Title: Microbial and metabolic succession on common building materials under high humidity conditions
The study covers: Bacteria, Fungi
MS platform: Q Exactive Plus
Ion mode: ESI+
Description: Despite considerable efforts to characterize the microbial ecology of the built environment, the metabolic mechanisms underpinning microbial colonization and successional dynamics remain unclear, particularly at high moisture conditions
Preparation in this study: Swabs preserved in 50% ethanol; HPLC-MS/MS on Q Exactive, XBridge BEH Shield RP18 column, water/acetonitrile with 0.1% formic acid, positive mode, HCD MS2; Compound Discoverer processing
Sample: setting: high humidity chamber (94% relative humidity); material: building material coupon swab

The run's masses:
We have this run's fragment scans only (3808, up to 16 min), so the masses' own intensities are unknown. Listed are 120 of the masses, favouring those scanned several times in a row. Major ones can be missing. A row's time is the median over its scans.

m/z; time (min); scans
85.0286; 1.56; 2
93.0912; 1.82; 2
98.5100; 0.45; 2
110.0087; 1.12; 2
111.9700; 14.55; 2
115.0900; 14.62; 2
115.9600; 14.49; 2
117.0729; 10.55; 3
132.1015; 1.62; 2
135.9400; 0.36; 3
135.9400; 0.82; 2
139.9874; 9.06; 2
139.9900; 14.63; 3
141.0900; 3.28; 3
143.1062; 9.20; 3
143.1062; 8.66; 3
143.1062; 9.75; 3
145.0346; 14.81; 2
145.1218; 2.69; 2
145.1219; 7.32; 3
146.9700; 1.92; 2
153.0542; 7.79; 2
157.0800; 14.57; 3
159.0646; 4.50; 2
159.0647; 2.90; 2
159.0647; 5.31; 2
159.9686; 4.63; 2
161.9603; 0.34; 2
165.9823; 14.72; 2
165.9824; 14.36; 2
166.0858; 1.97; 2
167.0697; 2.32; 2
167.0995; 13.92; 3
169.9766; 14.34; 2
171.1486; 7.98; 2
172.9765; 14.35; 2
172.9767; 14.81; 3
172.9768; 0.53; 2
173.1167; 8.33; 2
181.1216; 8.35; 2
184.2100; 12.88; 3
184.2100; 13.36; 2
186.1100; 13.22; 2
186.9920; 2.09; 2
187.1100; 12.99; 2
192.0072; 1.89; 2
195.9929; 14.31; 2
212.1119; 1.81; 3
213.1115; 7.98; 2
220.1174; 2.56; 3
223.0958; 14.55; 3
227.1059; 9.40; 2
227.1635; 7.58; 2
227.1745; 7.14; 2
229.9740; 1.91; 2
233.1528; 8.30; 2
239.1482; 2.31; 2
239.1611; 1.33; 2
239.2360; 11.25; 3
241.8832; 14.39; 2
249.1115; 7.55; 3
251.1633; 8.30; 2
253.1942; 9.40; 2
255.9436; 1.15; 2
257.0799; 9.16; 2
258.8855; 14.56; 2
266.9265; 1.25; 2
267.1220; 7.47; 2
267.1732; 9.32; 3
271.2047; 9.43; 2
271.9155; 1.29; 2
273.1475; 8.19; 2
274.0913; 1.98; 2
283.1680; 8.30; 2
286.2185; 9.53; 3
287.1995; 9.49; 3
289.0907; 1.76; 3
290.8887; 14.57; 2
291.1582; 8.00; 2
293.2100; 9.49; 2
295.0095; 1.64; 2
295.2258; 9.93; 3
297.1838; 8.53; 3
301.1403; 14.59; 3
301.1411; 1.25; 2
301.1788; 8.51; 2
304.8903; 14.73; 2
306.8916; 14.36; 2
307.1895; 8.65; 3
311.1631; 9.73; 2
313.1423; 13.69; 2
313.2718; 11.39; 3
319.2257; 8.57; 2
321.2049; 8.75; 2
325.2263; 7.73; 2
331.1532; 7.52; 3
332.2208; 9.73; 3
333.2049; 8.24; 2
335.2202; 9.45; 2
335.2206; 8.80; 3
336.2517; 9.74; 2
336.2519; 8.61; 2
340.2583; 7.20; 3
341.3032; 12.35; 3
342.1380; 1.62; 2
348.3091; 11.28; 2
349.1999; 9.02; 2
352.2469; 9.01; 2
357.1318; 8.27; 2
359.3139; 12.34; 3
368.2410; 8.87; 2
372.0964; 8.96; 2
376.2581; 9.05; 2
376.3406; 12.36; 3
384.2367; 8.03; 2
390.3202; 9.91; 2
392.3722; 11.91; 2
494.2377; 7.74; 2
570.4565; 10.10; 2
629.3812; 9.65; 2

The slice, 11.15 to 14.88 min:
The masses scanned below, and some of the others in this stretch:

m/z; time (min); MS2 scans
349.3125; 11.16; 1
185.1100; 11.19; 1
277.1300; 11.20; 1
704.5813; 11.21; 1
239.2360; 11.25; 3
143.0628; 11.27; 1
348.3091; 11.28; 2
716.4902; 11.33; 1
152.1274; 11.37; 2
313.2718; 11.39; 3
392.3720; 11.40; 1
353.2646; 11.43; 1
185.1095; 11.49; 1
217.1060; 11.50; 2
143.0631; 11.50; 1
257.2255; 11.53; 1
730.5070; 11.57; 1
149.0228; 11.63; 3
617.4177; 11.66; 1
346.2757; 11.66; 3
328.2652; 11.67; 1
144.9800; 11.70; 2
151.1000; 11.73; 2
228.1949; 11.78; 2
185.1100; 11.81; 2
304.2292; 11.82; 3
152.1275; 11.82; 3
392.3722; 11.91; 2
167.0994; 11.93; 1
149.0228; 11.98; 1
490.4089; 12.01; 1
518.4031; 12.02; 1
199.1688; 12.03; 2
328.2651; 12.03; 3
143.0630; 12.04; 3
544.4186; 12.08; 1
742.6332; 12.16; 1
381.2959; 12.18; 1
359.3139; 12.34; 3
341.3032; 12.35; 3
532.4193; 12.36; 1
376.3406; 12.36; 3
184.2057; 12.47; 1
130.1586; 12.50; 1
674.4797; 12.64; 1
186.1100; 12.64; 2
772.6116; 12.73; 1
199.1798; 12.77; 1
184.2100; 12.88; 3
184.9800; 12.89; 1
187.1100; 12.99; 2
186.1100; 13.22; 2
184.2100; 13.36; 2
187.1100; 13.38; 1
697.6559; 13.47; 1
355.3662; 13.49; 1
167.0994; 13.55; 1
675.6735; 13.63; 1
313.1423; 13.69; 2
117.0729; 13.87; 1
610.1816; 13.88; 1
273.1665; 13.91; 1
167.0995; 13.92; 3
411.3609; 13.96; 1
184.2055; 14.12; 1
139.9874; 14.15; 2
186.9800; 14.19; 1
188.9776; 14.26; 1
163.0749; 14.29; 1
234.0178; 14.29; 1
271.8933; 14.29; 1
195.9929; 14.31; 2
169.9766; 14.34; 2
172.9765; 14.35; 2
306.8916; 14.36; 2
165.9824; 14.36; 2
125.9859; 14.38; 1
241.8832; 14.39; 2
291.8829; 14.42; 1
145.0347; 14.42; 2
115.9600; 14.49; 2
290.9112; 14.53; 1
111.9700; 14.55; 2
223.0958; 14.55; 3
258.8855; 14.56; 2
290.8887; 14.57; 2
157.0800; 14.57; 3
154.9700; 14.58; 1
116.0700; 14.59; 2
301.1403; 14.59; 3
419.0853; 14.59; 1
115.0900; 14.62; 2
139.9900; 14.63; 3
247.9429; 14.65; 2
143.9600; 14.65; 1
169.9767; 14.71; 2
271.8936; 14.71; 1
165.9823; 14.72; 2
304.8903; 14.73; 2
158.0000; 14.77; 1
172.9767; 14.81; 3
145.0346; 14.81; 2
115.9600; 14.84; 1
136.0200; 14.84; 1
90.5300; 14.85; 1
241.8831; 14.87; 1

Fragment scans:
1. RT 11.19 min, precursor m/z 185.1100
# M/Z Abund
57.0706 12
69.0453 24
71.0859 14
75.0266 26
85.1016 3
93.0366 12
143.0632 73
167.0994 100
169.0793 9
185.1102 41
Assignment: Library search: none. No formula scored well. Mass differences fit H2O to 167.0994, C3H6 to 143.0632. Fragments with one fitting formula: 71.0859 C5H11+, 69.0453 C3H5N2+, 57.0706 C4H9+.

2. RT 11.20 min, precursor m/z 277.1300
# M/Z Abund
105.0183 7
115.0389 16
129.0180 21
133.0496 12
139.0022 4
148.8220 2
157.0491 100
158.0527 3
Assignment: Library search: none. No formula scored well. Fragments with one fitting formula: 115.0389 C5H7O3+, 105.0183 C3H5O4+.

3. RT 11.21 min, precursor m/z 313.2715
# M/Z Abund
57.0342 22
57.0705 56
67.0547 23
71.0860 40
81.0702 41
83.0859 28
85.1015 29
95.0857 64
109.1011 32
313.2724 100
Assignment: Composition C19H37O3+; not identified further. Class: Glycerolipids.

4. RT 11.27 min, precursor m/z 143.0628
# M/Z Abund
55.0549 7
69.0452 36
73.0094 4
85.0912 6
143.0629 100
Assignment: Likely formula C6H10N2S ([M+H]+, ion C6H11N2S+).

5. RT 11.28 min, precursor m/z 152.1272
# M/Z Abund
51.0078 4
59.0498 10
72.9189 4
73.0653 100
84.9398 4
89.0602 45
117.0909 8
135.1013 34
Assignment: [M+NH4]+ of C6H14O3, probably 2-(2-Ethoxyethoxy)ethanol, CCOCCOCCO.
Possible structures for C6H14O3 [M+NH4]+ (probability):
- 0.81 2-(2-Ethoxyethoxy)ethanol, CCOCCOCCO
- 0.19 not listed

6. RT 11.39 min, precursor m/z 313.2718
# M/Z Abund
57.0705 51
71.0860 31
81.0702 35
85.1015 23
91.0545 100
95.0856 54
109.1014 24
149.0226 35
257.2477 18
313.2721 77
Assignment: Assigned ions: 95.0856 C7H11+, 91.0545 C7H7+, 81.0702 C6H9+, 57.0705 C4H9+. Likely the lipid MG 16:0 (C19H38O4, [M+H-H2O]+).

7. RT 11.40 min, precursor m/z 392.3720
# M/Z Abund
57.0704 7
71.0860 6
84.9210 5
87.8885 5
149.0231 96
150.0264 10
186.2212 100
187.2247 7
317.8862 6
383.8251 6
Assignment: Tentative composition C22H50NO4+. The call may need more than this one scan.

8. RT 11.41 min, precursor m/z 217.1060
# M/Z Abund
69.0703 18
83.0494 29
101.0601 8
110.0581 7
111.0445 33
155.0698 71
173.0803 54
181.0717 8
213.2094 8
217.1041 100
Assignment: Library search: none. Formula candidates: C10H17O5+ 0.84. If right, neutral C10H16O5, [M+H]+. Assuming C10H17O5+: peaks explained: 173.0803 C8H13O4+, 155.0698 C8H11O3+, 111.0445 C6H7O2+, 101.0601 C5H9O2+, 83.0494 C5H7O+, 69.0703 C5H9+.

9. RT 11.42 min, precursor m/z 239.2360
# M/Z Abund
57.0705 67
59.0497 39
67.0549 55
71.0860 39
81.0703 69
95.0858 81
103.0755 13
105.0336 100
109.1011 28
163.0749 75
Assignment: Fragment formulas: 95.0858 C7H11+, 81.0703 C6H9+, 71.0860 C5H11+, 67.0549 C5H7+, 59.0497 C3H7O+, 57.0705 C4H9+. Composition C16H31O+; not identified further.

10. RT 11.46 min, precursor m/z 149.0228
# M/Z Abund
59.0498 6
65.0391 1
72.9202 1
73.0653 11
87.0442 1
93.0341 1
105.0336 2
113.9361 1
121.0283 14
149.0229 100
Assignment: Composition C8H5O3+; not identified further.

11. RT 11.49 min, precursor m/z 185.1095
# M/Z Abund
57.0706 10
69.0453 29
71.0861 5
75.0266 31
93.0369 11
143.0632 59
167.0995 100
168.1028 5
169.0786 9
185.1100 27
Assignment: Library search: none. No formula scored well. Mass differences fit H2O to 167.0995, C3H6 to 143.0632. Fragments with one fitting formula: 69.0453 C3H5N2+, 57.0706 C4H9+.

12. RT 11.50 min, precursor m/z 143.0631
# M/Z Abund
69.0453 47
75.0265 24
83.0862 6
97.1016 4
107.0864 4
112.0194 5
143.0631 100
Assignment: Likely formula C6H10N2S ([M+H]+, ion C6H11N2S+). A better scan would help confirm this.
Possible structures for C6H10N2S [M+H]+ (probability):
- 0.21 3-imidazol-1-ylpropane-1-thiol, SCCCn1ccnc1
- 0.03 1-imidazol-1-ylpropane-2-thiol, CC(S)Cn1ccnc1
- 0.76 not listed

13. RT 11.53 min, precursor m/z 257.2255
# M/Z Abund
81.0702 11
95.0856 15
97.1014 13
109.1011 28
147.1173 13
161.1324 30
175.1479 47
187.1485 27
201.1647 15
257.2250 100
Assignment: Fragment formulas: 175.1479 C13H19+, 161.1324 C12H17+. Composition C19H29+; not identified further.

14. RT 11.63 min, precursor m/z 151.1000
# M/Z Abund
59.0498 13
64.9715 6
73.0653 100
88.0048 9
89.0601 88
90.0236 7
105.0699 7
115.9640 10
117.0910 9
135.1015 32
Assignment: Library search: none. No formula scored well. Fragments with one fitting formula: 105.0699 C8H9+.

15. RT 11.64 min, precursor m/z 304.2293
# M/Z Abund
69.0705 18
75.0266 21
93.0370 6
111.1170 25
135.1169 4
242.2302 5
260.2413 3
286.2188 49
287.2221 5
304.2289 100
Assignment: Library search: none. Formula candidates: C16H34NO2S+ 0.61. If right, neutral C16H33NO2S, [M+H]+. Mass differences fit H2O to 286.2188. Fragments with one fitting formula: 111.1170 C8H15+, 69.0705 C5H9+.

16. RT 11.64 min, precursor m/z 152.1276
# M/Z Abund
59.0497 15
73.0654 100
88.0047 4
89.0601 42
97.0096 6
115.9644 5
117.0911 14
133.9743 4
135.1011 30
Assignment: Peaks explained: 89.0601 C4H9O2+, 73.0654 C4H9O+. [M+NH4]+ of C6H14O3, probably 2-(2-Ethoxyethoxy)ethanol, CCOCCOCCO.
Possible structures for C6H14O3 [M+NH4]+ (probability):
- 0.81 2-(2-Ethoxyethoxy)ethanol, CCOCCOCCO
- 0.19 not listed

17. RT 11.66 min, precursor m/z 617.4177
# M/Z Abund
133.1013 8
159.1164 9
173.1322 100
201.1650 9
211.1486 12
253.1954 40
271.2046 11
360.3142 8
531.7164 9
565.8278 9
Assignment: Tentative composition C40H57O5+.
Possible structures for C40H56O5 [M+H]+ (probability):
- 0.16 CC(C=C=C1C(C)(C)CC(O)CC1(C)O)=CC=CC(C)=CC=CC=C(C)C=CC=C(C)C(=O)C=C1C(C)(C)CC(O)CC1(C)O
- 0.84 not listed

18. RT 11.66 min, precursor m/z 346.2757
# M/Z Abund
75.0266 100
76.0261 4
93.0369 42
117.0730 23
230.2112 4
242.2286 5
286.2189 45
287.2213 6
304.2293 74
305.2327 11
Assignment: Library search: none. Formula candidates: C19H40NO2S+ 0.13. Mass differences fit C3H6 to 304.2293.

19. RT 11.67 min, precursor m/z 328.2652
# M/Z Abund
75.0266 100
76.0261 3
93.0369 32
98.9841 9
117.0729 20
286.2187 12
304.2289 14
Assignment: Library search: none. Formula candidates: C19H38NOS+ 0.14. Mass differences fit C3H6 to 286.2187.

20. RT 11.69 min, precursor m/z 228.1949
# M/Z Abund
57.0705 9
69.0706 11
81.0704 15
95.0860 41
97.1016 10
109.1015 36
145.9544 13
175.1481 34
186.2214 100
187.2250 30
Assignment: Assigned product ions: 175.1481 C13H19+, 109.1015 C8H13+, 95.0860 C7H11+. Composition C13H26NO2+; not identified further. Some main peaks are unassigned, so the spectrum may be mixed.

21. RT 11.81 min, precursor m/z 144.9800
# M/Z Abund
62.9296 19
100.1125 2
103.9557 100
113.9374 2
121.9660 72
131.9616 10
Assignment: Likely inorganic or metal-containing ion.

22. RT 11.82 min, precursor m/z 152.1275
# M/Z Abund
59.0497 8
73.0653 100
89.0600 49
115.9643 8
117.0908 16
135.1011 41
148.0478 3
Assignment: [M+NH4]+ of C6H14O3, probably 2-(2-Ethoxyethoxy)ethanol, CCOCCOCCO.
Possible structures for C6H14O3 [M+NH4]+ (probability):
- 0.81 2-(2-Ethoxyethoxy)ethanol, CCOCCOCCO
- 0.19 not listed

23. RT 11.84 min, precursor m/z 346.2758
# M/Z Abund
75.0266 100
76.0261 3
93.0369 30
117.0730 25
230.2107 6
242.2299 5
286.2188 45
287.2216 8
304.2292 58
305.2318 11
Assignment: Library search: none. Formula candidates: C19H40NO2S+ 0.17. Mass differences fit C3H6 to 304.2292.

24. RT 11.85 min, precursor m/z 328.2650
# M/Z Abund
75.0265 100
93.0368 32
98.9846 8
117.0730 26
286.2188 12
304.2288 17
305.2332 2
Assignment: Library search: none. Formula candidates: C19H38NOS+ 0.13. Mass differences fit C3H6 to 286.2188.

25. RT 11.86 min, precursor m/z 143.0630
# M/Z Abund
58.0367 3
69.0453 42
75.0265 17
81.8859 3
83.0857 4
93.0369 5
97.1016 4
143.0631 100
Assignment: Likely formula C6H10N2S ([M+H]+, ion C6H11N2S+). A better scan would help confirm this.

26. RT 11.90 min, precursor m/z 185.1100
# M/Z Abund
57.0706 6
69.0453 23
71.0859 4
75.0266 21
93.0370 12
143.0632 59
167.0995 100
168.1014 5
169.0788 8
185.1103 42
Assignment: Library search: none. No formula scored well. Mass differences fit H2O to 167.0995, C3H6 to 143.0632. Fragments with one fitting formula: 69.0453 C3H5N2+, 57.0706 C4H9+.

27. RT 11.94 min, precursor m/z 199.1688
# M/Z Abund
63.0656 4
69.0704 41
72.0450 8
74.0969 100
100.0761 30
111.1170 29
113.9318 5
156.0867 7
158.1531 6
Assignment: Likely formula C12H22O2 ([M+H]+, ion C12H23O2+). Some main peaks are unassigned, so the spectrum may be mixed.

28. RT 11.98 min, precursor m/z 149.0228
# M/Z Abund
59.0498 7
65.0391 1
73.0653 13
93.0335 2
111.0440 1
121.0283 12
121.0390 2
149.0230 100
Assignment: Peaks explained: 121.0283 C7H5O2+, 93.0335 C6H5O+, 65.0391 C5H5+. Composition C8H5O3+; not identified further.

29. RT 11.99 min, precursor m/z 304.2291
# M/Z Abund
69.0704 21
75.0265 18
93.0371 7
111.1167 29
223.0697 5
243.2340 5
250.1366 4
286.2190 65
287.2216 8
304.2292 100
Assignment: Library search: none. Formula candidates: C16H34NO2S+ 0.51. If right, neutral C16H33NO2S, [M+H]+. Assuming C16H34NO2S+: fragments: 286.2190 C16H32NOS+, 111.1167 C8H15+. Mass differences fit H2O to 286.2190.

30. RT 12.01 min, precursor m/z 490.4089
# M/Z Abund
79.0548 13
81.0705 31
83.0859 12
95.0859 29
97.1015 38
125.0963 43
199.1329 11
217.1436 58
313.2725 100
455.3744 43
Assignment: Tentative composition C27H56NO6+.

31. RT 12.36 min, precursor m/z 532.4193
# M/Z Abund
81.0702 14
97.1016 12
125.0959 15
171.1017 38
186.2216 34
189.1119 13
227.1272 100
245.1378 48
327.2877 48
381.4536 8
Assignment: Composition C29H58NO7+; not identified further.

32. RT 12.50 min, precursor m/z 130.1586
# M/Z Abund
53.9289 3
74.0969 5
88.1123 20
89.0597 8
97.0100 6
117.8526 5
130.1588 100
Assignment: Composition C8H20N+; not identified further.

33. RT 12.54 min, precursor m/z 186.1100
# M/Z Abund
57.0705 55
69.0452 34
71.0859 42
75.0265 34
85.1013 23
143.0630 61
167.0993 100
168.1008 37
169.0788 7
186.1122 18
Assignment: Likely formula C9H15NO3 ([M+H]+, ion C9H16NO3+).

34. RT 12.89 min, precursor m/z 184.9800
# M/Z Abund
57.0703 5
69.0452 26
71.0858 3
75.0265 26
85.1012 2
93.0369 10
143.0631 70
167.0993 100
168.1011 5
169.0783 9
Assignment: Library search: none. No formula scored well.

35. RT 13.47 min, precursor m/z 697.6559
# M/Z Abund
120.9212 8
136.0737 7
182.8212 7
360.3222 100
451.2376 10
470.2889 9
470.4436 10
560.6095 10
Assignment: Composition C44H86N2NaO2+; not identified further. Another ion of the same compound would help confirm this.

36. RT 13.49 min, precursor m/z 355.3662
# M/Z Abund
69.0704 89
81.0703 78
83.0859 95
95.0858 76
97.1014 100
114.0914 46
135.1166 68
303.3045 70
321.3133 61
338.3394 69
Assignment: A weak lead: FA 22:1 amide, C22H43NO, [M+NH4]+.

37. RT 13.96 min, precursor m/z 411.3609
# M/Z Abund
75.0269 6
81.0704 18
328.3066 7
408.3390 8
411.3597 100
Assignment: Tentative composition C29H47O+.

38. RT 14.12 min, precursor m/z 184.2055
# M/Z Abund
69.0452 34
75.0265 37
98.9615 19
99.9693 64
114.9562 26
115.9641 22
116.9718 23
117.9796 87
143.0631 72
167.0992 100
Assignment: Tentative composition C12H26N+. Some main peaks are unassigned, so the spectrum may be mixed.

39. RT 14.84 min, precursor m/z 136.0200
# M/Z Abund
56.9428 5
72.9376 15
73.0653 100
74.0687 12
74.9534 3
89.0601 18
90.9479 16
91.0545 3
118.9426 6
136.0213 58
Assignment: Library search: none. No formula scored well.

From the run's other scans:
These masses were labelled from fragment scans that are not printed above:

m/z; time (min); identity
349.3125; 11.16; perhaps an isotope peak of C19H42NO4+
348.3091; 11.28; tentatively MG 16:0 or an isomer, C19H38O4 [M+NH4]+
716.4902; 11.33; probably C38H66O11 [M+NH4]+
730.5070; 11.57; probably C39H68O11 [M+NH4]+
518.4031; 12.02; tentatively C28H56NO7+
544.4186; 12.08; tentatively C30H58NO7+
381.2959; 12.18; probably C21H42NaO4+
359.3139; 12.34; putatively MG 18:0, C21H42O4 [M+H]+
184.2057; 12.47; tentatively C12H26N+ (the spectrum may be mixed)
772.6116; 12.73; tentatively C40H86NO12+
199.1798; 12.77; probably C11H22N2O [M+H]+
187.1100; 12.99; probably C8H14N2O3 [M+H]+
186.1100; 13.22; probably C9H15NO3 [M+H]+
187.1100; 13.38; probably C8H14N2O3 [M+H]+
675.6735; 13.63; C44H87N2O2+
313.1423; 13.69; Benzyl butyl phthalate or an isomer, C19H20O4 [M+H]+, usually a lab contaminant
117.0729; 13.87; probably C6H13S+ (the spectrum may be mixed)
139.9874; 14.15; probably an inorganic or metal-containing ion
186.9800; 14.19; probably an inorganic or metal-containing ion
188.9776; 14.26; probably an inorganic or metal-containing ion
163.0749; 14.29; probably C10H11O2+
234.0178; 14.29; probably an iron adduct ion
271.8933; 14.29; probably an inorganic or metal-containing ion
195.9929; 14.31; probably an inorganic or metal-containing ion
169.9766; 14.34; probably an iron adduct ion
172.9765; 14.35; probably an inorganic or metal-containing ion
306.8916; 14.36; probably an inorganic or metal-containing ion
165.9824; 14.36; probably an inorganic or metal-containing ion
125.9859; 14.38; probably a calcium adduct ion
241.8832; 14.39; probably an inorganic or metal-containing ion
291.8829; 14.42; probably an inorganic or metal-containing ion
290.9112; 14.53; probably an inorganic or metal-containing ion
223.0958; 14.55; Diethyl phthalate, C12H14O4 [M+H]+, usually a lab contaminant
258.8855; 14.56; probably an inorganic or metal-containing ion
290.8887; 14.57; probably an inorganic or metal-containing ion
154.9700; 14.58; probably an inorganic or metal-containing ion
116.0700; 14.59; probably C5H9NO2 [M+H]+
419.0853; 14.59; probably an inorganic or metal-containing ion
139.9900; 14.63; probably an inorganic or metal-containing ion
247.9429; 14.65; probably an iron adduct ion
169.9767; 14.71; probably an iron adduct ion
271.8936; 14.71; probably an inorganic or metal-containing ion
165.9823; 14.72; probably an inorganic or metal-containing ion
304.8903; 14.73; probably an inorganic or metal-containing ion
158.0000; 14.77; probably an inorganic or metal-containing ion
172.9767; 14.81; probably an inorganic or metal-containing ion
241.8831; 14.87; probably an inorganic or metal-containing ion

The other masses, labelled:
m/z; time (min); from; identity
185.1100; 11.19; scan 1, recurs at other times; unassigned (perhaps background, or a peak's tail)
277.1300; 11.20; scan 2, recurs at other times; unassigned (perhaps background, or a peak's tail)
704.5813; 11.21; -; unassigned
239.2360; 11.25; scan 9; C16H31O+
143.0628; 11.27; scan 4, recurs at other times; probably C6H10N2S [M+H]+ (perhaps background, or a peak's tail)
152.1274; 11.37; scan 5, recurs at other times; likely 2-(2-Ethoxyethoxy)ethanol, C6H14O3 [M+NH4]+, usually a lab contaminant (perhaps background, or a peak's tail)
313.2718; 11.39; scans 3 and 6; likely MG 16:0, C19H38O4 [M+H-H2O]+
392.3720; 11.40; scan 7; tentatively C22H50NO4+
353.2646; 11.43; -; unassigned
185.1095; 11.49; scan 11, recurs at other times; unassigned (perhaps background, or a peak's tail)
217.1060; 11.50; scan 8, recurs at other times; unassigned (perhaps background, or a peak's tail)
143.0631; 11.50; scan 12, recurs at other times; probably C6H10N2S [M+H]+ (perhaps background, or a peak's tail)
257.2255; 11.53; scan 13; C19H29+
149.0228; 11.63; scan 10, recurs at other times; probably C8H5O3+ (perhaps background, or a peak's tail)
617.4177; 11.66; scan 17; tentatively C40H57O5+
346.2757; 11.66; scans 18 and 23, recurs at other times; unassigned (perhaps background, or a peak's tail)
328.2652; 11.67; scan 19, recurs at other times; unassigned (perhaps background, or a peak's tail)
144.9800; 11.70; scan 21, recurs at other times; probably an inorganic or metal-containing ion (perhaps background, or a peak's tail)
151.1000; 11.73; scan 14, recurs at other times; unassigned (perhaps background, or a peak's tail)
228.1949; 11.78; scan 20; probably C13H26NO2+ (the spectrum may be mixed)
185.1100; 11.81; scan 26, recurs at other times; unassigned (perhaps background, or a peak's tail)
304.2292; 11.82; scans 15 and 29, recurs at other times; unassigned (perhaps background, or a peak's tail)
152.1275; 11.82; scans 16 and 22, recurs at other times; likely 2-(2-Ethoxyethoxy)ethanol, C6H14O3 [M+NH4]+, usually a lab contaminant (perhaps background, or a peak's tail)
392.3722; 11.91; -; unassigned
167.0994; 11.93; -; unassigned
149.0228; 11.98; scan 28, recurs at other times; probably C8H5O3+ (perhaps background, or a peak's tail)
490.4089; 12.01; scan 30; tentatively C27H56NO6+
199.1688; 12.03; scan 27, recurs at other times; probably C12H22O2 [M+H]+ (the spectrum may be mixed) (perhaps background, or a peak's tail)
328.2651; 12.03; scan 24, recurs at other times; unassigned (perhaps background, or a peak's tail)
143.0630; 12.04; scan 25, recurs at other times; probably C6H10N2S [M+H]+ (perhaps background, or a peak's tail)
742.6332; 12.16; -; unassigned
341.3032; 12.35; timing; probably [M+H-H2O]+ of the molecule that gives 359.3139 (putatively MG 18:0)
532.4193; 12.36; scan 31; C29H58NO7+
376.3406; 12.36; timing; probably [M+NH4]+ of the molecule that gives 359.3139 (putatively MG 18:0)
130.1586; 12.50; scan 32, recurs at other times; C8H20N+ (perhaps background, or a peak's tail)
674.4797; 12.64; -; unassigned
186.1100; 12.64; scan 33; probably C9H15NO3 [M+H]+
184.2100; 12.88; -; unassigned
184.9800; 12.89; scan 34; unassigned
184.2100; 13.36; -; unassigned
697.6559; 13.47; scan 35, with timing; probably [2M+Na]+ of the molecule that gives 355.3662 (tentatively FA 22:1 amide), usually a lab contaminant
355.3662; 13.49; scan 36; tentatively FA 22:1 amide, C22H43NO [M+NH4]+, usually a lab contaminant
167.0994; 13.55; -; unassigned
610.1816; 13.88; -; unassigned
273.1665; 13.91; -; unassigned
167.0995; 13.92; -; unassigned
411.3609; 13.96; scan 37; tentatively C29H47O+
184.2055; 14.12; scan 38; tentatively C12H26N+ (the spectrum may be mixed)
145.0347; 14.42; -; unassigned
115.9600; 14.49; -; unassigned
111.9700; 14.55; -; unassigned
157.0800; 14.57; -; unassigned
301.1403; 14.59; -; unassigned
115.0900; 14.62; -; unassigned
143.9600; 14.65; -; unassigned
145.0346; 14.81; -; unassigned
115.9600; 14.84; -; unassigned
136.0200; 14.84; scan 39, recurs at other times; unassigned (perhaps background, or a peak's tail)
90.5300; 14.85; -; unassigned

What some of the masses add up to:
- At 12.34 min, 3 masses probably come from one molecule, putatively MG 18:0 (C21H42O4): 359.3139 [M+H]+, 376.3406 [M+NH4]+ and 341.3032 [M+H-H2O]+.
- At 13.49 min, 2 masses probably come from one molecule, tentatively FA 22:1 amide (C22H43NO), usually a lab contaminant: 355.3662 [M+NH4]+ and 697.6559 [2M+Na]+.